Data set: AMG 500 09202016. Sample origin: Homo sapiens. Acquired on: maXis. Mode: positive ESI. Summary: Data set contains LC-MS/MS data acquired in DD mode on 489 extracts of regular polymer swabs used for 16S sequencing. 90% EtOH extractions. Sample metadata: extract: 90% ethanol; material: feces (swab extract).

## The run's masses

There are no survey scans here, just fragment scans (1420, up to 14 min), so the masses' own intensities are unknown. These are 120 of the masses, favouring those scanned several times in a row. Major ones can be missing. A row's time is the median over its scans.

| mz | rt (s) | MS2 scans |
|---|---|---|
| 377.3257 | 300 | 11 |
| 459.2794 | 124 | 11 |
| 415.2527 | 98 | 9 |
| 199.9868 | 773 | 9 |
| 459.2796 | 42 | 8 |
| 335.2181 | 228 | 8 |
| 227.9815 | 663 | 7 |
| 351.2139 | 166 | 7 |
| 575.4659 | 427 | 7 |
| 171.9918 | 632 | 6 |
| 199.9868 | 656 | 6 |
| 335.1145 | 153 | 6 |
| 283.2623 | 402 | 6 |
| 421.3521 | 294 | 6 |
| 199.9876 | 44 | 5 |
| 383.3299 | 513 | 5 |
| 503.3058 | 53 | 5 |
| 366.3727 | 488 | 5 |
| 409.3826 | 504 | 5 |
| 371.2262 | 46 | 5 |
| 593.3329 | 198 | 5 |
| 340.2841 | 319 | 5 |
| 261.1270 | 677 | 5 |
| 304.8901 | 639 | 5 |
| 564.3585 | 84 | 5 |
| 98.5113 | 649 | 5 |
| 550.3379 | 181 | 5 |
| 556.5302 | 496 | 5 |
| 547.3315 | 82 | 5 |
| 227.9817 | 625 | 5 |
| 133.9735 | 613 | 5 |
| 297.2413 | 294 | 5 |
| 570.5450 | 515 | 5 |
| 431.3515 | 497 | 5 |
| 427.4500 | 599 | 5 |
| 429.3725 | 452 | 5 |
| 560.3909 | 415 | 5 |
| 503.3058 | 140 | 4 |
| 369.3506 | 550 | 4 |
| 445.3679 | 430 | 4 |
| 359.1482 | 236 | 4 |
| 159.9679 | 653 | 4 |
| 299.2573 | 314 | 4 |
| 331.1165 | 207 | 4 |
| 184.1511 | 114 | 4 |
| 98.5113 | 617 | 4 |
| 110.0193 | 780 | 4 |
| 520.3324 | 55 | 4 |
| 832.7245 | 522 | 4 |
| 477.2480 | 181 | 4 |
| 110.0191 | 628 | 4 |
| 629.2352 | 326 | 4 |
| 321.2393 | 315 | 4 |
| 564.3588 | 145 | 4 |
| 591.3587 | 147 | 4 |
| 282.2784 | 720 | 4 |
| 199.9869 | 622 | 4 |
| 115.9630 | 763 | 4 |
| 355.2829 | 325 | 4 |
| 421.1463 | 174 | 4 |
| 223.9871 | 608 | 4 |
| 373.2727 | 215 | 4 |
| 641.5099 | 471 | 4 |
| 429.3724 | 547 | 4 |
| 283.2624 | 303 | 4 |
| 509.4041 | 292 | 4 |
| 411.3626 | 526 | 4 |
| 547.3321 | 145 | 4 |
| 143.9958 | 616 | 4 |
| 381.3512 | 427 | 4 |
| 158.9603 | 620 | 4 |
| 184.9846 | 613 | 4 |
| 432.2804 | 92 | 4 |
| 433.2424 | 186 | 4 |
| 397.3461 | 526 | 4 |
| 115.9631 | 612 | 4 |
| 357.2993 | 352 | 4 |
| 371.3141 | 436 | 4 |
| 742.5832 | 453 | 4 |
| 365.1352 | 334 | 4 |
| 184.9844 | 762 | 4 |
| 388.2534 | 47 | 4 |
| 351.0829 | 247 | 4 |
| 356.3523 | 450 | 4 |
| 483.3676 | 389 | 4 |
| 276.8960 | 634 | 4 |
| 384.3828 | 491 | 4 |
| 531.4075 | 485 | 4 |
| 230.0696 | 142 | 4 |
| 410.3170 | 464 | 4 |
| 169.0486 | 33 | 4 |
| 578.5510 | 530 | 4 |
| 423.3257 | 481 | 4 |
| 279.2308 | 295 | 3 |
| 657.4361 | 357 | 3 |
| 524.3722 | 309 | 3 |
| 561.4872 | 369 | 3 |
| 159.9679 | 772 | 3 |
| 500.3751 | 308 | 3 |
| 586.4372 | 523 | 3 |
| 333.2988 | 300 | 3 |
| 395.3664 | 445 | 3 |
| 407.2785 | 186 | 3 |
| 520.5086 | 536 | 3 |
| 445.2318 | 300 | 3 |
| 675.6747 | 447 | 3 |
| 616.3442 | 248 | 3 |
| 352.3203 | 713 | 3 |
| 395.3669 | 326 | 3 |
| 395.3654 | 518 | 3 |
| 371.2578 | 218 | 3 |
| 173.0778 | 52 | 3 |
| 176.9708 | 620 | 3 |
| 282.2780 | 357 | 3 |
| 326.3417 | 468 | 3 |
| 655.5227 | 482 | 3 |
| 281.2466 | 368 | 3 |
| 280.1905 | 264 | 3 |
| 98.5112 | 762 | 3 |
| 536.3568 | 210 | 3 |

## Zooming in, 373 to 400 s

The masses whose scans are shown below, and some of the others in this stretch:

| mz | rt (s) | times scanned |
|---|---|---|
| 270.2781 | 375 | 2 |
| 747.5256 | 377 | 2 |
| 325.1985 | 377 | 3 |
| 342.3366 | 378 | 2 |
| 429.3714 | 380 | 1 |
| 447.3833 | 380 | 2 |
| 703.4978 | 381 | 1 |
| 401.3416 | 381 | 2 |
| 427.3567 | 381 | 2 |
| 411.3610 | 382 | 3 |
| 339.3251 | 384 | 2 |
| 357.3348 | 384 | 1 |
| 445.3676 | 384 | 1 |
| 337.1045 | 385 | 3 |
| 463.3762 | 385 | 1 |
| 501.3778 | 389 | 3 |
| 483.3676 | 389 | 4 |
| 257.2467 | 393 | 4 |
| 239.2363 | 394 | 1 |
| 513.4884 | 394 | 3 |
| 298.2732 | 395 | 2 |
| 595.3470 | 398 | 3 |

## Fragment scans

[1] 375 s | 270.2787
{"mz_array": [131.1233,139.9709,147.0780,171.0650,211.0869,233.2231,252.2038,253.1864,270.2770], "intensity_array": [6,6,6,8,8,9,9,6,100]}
Ion formula probably C17H36NO+. A better scan would help confirm this.

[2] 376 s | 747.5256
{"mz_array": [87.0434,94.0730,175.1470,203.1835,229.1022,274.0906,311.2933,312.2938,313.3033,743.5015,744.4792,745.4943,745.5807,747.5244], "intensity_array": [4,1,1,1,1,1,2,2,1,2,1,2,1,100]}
Fragments with one fitting formula: 87.0434 C4H7O2+. No confident formula. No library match.

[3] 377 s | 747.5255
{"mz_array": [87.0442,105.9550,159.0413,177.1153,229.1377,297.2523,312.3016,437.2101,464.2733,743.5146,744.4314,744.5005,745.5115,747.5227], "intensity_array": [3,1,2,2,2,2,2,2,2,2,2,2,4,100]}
Fragments with one fitting formula: 87.0442 C4H7O2+. No confident formula. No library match.

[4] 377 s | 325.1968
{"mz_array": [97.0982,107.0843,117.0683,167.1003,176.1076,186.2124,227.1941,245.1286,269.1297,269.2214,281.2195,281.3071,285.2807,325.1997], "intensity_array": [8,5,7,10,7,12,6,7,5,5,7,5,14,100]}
Fragments with one fitting formula: 117.0683 C9H9+, 107.0843 C8H11+. No confident formula. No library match.

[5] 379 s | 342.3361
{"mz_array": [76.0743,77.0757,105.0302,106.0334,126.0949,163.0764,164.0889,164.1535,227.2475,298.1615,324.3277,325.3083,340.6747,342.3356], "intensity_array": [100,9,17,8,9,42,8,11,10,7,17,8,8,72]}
Ion C21H44NO2+, likely [M+H]+ of C21H43NO2; structure open.
Peaks: 342.3356 precursor | 325.3083 C21H41O2+ (NH3 lost) | 76.0743 C3H10NO+

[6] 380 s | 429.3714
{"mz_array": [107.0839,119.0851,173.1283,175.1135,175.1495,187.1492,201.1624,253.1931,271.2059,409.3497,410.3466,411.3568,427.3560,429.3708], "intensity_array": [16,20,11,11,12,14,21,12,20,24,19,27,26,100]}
Composition C29H49O2+; not identified further.

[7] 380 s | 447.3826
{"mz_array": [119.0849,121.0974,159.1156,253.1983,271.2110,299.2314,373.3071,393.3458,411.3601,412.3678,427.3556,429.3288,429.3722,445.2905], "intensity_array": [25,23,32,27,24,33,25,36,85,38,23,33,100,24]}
Composition C29H51O3+; not identified further.

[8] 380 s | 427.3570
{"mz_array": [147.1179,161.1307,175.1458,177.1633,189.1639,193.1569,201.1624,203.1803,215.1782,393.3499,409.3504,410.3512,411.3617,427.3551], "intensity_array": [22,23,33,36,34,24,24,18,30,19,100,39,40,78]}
Ion C29H47O2+, likely [M+H]+ of C29H46O2; structure open.
Peaks: 427.3551 precursor | 215.1782 C16H23+ | 201.1624 C15H21+ | 193.1569 C13H21O+ | 177.1633 C13H21+ | 175.1458 C13H19+ | 161.1307 C12H17+

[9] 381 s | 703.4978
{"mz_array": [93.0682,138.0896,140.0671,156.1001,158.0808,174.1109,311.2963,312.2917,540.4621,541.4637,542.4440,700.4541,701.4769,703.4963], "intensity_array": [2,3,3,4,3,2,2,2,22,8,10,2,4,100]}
Ion formula probably C36H72NaO11+. Another ion of the same compound would help confirm this.

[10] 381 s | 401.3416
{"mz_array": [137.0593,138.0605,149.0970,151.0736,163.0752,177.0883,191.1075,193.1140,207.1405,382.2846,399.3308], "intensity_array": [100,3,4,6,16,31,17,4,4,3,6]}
Ion formula probably C27H45O2+. A better scan would help confirm this.
Candidates for C27H44O2 [M+H]+, with the chance of each: alfacalcidol, C=C1C(=CC=C2CCCC3(C)C2CCC3C(C)CCCC(C)C)CC(O)CC1O: 0.24 | cholesta-5,7-dien-3beta,25-diol, CC(CCCC(C)(C)O)C1CCC2C3=CC=C4CC(O)CCC4(C)C3CCC21C: 0.05 | 25-Hydroxytachysterol 3, CC1=C(C=CC2=CCCC3(C)C2CCC3C(C)CCCC(C)(C)O)CC(O)CC1: 0.04 | none of these: 0.67
Peaks: 151.0736 C9H11O2+ | 137.0593 C8H9O2+

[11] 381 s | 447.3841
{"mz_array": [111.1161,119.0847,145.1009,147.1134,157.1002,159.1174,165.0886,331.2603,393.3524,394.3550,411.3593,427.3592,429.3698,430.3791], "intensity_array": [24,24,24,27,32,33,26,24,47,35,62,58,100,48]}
Composition C29H51O3+; not identified further. A better scan would help confirm this.
Candidates for C29H50O3 [M+H]+, with the chance of each: 3,7,16-Trihydroxystigmast-5-ene, CCC(CCC(C)C1C(O)CC2C3C(O)C=C4CC(O)CCC4(C)C3CCC21C)C(C)C: 0.11 | CCC(CCC(C)C1CCC2C3CC(=O)C4(O)CC(O)CCC4(C)C3CCC12C)C(C)C: 0.03 | none of these: 0.86
Peaks: 430.3791 C29H50O2+• | 429.3698 C29H49O2+ (H2O lost) | 411.3593 C29H47O+ (2 H2O lost) | 394.3550 C29H46+• | 331.2603 C22H35O2+ | 165.0886 C10H13O2+ | 157.1002 C12H13+ | 145.1009 C11H13+ | 119.0847 C9H11+ | 111.1161 C8H15+

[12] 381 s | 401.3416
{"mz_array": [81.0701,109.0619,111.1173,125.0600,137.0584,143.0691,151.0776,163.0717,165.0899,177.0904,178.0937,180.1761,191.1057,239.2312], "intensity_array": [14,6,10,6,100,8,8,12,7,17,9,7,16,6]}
Composition C27H45O2+; not identified further.
Candidates for C27H44O2 [M+H]+, with the chance of each: 2,8-dimethyl-2-(4,8,12-trimethyltridecyl)chromen-6-ol, Cc1cc(O)cc2c1OC(C)(CCCC(C)CCCC(C)CCCC(C)C)C=C2: 0.25 | CC(C)=CCCC(C)CCCC(C)CCCC1(C)CCc2cc(O)cc(C)c2O1: 0.07 | CC(=CCCC(C)CCCC1(C)CCc2cc(O)cc(C)c2O1)CCCC(C)C: 0.04 | CC(=CCCC1(C)CCc2cc(O)cc(C)c2O1)CCCC(C)CCCC(C)C: 0.04 | none of these: 0.60
Peaks: 191.1057 C12H15O2+ | 177.0904 C11H13O2+ | 165.0899 C10H13O2+ | 137.0584 C8H9O2+ | 81.0701 C6H9+

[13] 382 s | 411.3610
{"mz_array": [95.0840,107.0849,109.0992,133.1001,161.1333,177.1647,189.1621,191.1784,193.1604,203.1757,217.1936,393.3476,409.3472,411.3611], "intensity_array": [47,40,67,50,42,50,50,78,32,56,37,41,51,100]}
Ion C29H47O+, likely [M+H]+ of C29H46O; structure open.

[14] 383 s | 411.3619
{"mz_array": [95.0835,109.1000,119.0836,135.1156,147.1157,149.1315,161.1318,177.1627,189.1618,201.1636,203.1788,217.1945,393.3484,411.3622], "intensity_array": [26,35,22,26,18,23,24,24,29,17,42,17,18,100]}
Neutral losses: H2O to 393.3484. Formula candidates: C29H47O+ 0.89. Under C29H47O+: assigned product ions: 393.3484 C29H45+, 217.1945 C16H25+, 203.1788 C15H23+, 189.1618 C14H21+, 177.1627 C13H21+, 161.1318 C12H17+, 149.1315 C11H17+, 147.1157 C11H15+, 135.1156 C10H15+, 119.0836 C9H11+, 109.1000 C8H13+. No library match.

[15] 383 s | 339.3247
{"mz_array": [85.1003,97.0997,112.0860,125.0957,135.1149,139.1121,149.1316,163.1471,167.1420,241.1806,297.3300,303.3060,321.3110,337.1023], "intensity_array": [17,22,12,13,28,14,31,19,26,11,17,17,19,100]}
Composition C22H43O2+; not identified further.

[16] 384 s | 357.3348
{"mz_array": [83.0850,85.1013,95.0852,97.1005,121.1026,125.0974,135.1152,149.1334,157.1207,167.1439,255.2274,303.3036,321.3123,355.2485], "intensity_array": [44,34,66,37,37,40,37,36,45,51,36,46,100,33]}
Composition C22H45O3+; not identified further.

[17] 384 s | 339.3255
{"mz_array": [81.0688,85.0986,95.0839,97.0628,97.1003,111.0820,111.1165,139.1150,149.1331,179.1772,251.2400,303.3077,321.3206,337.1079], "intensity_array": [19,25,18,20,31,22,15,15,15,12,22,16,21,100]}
Composition C22H43O2+; not identified further. Some main peaks are unassigned, so the spectrum may be mixed.

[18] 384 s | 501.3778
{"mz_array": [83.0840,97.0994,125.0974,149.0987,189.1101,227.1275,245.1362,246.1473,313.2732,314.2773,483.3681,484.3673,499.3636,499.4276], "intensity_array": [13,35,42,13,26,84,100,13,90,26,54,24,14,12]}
Fragments with one fitting formula: 97.0994 C7H13+, 83.0840 C6H11+. Formula candidates: C29H49N4O3+ 0.16. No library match.

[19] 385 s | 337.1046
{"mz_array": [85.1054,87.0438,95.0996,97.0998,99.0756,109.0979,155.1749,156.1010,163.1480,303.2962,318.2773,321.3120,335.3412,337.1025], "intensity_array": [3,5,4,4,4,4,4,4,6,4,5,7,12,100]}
Ion formula probably C18H18NaO5+. This spectrum alone may not be enough to confirm it.

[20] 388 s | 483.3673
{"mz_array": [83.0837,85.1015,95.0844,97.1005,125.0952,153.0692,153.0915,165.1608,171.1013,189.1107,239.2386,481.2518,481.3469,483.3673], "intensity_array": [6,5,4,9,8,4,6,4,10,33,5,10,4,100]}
Fragments with one fitting formula: 97.1005 C7H13+, 95.0844 C7H11+, 85.1015 C6H13+. Formula candidates: C28H51O6+ 0.42. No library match.

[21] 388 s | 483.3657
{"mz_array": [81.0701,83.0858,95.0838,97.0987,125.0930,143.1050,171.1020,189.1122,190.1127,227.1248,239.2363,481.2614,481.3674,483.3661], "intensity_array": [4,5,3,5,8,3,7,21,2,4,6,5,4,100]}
Fragments with one fitting formula: 83.0858 C6H11+, 81.0701 C6H9+. No confident formula. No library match.

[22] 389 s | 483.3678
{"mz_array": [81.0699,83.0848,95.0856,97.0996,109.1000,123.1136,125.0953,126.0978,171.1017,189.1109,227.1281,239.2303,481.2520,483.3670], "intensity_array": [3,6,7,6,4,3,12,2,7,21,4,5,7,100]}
Fragments with one fitting formula: 109.1000 C8H13+, 97.0996 C7H13+, 95.0856 C7H11+, 83.0848 C6H11+, 81.0699 C6H9+. No confident formula. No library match.

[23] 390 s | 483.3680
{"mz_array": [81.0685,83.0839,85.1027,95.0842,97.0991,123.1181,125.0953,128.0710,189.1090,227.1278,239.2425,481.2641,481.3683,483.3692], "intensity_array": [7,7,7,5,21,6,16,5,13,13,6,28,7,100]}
Fragments with one fitting formula: 95.0842 C7H11+, 83.0839 C6H11+, 81.0685 C6H9+. No confident formula. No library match.

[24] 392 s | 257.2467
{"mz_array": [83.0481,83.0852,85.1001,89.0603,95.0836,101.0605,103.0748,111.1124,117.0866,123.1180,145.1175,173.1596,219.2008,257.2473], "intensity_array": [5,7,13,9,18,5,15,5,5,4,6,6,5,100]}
Composition C16H33O2+; not identified further. A better scan would help confirm this.

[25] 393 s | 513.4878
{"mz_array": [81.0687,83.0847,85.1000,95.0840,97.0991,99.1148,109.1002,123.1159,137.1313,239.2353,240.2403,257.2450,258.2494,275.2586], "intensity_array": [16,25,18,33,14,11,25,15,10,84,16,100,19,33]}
Composition C32H65O4+; not identified further. Class: Fatty Acyls.
Peaks: 257.2450 C16H33O2+ | 239.2353 C16H31O+ | 137.1313 C10H17+ | 123.1159 C9H15+ | 109.1002 C8H13+ | 95.0840 C7H11+ | 85.1000 C6H13+ | 83.0847 C6H11+ | 81.0687 C6H9+

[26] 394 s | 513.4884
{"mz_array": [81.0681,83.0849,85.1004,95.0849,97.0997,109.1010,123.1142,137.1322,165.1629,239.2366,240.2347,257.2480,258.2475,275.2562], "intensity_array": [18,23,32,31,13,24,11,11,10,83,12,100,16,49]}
Composition C32H65O4+; not identified further.

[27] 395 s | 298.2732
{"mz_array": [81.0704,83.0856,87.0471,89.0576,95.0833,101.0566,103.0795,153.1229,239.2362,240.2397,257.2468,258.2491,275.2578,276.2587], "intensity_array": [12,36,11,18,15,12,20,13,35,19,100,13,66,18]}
Ion formula probably C18H36NO2+. Another ion of the same compound would help confirm this.

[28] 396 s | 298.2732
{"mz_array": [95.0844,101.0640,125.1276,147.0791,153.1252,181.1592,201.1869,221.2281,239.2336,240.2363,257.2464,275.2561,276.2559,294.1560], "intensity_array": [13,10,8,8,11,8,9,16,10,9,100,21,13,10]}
Composition C18H36NO2+; not identified further.
Peaks: 257.2464 C16H33O2+ (C2H3N lost) | 239.2336 C16H31O+ (C2H5NO lost) | 153.1252 C10H17O+ | 95.0844 C7H11+

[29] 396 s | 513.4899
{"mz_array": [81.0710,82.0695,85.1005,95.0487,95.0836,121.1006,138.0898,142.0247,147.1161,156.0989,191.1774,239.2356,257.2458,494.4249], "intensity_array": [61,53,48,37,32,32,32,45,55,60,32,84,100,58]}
Composition C32H65O4+; not identified further. A better scan would help confirm this.

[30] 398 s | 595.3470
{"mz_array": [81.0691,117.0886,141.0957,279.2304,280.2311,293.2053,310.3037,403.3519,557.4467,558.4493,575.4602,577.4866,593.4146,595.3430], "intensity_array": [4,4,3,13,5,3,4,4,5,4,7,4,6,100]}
Fragments with one fitting formula: 81.0691 C6H9+. No confident formula. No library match.

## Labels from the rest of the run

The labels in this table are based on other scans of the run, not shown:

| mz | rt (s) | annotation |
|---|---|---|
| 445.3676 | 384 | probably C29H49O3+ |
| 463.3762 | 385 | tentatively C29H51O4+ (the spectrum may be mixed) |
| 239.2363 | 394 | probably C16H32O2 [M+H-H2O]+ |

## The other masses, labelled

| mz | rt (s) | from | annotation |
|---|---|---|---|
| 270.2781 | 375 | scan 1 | tentatively C17H36NO+ |
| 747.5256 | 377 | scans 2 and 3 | unlabelled |
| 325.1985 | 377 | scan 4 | unlabelled |
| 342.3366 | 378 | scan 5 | probably C21H43NO2 [M+H]+ |
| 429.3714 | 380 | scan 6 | probably C29H49O2+ |
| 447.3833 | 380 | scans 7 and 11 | probably C29H51O3+ |
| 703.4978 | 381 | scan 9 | tentatively C36H72NaO11+ |
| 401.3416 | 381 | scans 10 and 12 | tentatively C27H45O2+ |
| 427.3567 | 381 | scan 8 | probably C29H46O2 [M+H]+ |
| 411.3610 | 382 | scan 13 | probably C29H46O [M+H]+ |
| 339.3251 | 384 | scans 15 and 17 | probably C22H43O2+ |
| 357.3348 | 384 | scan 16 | probably C22H45O3+ |
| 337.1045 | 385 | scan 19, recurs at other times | tentatively C18H18NaO5+ (perhaps background, or a peak's tail) |
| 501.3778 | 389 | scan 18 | unlabelled |
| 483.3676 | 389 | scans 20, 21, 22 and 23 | unlabelled |
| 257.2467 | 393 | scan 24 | probably C16H33O2+ |
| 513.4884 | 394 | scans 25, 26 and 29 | C32H65O4+ |
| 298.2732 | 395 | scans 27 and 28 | tentatively C18H36NO2+ |
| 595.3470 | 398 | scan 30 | unlabelled |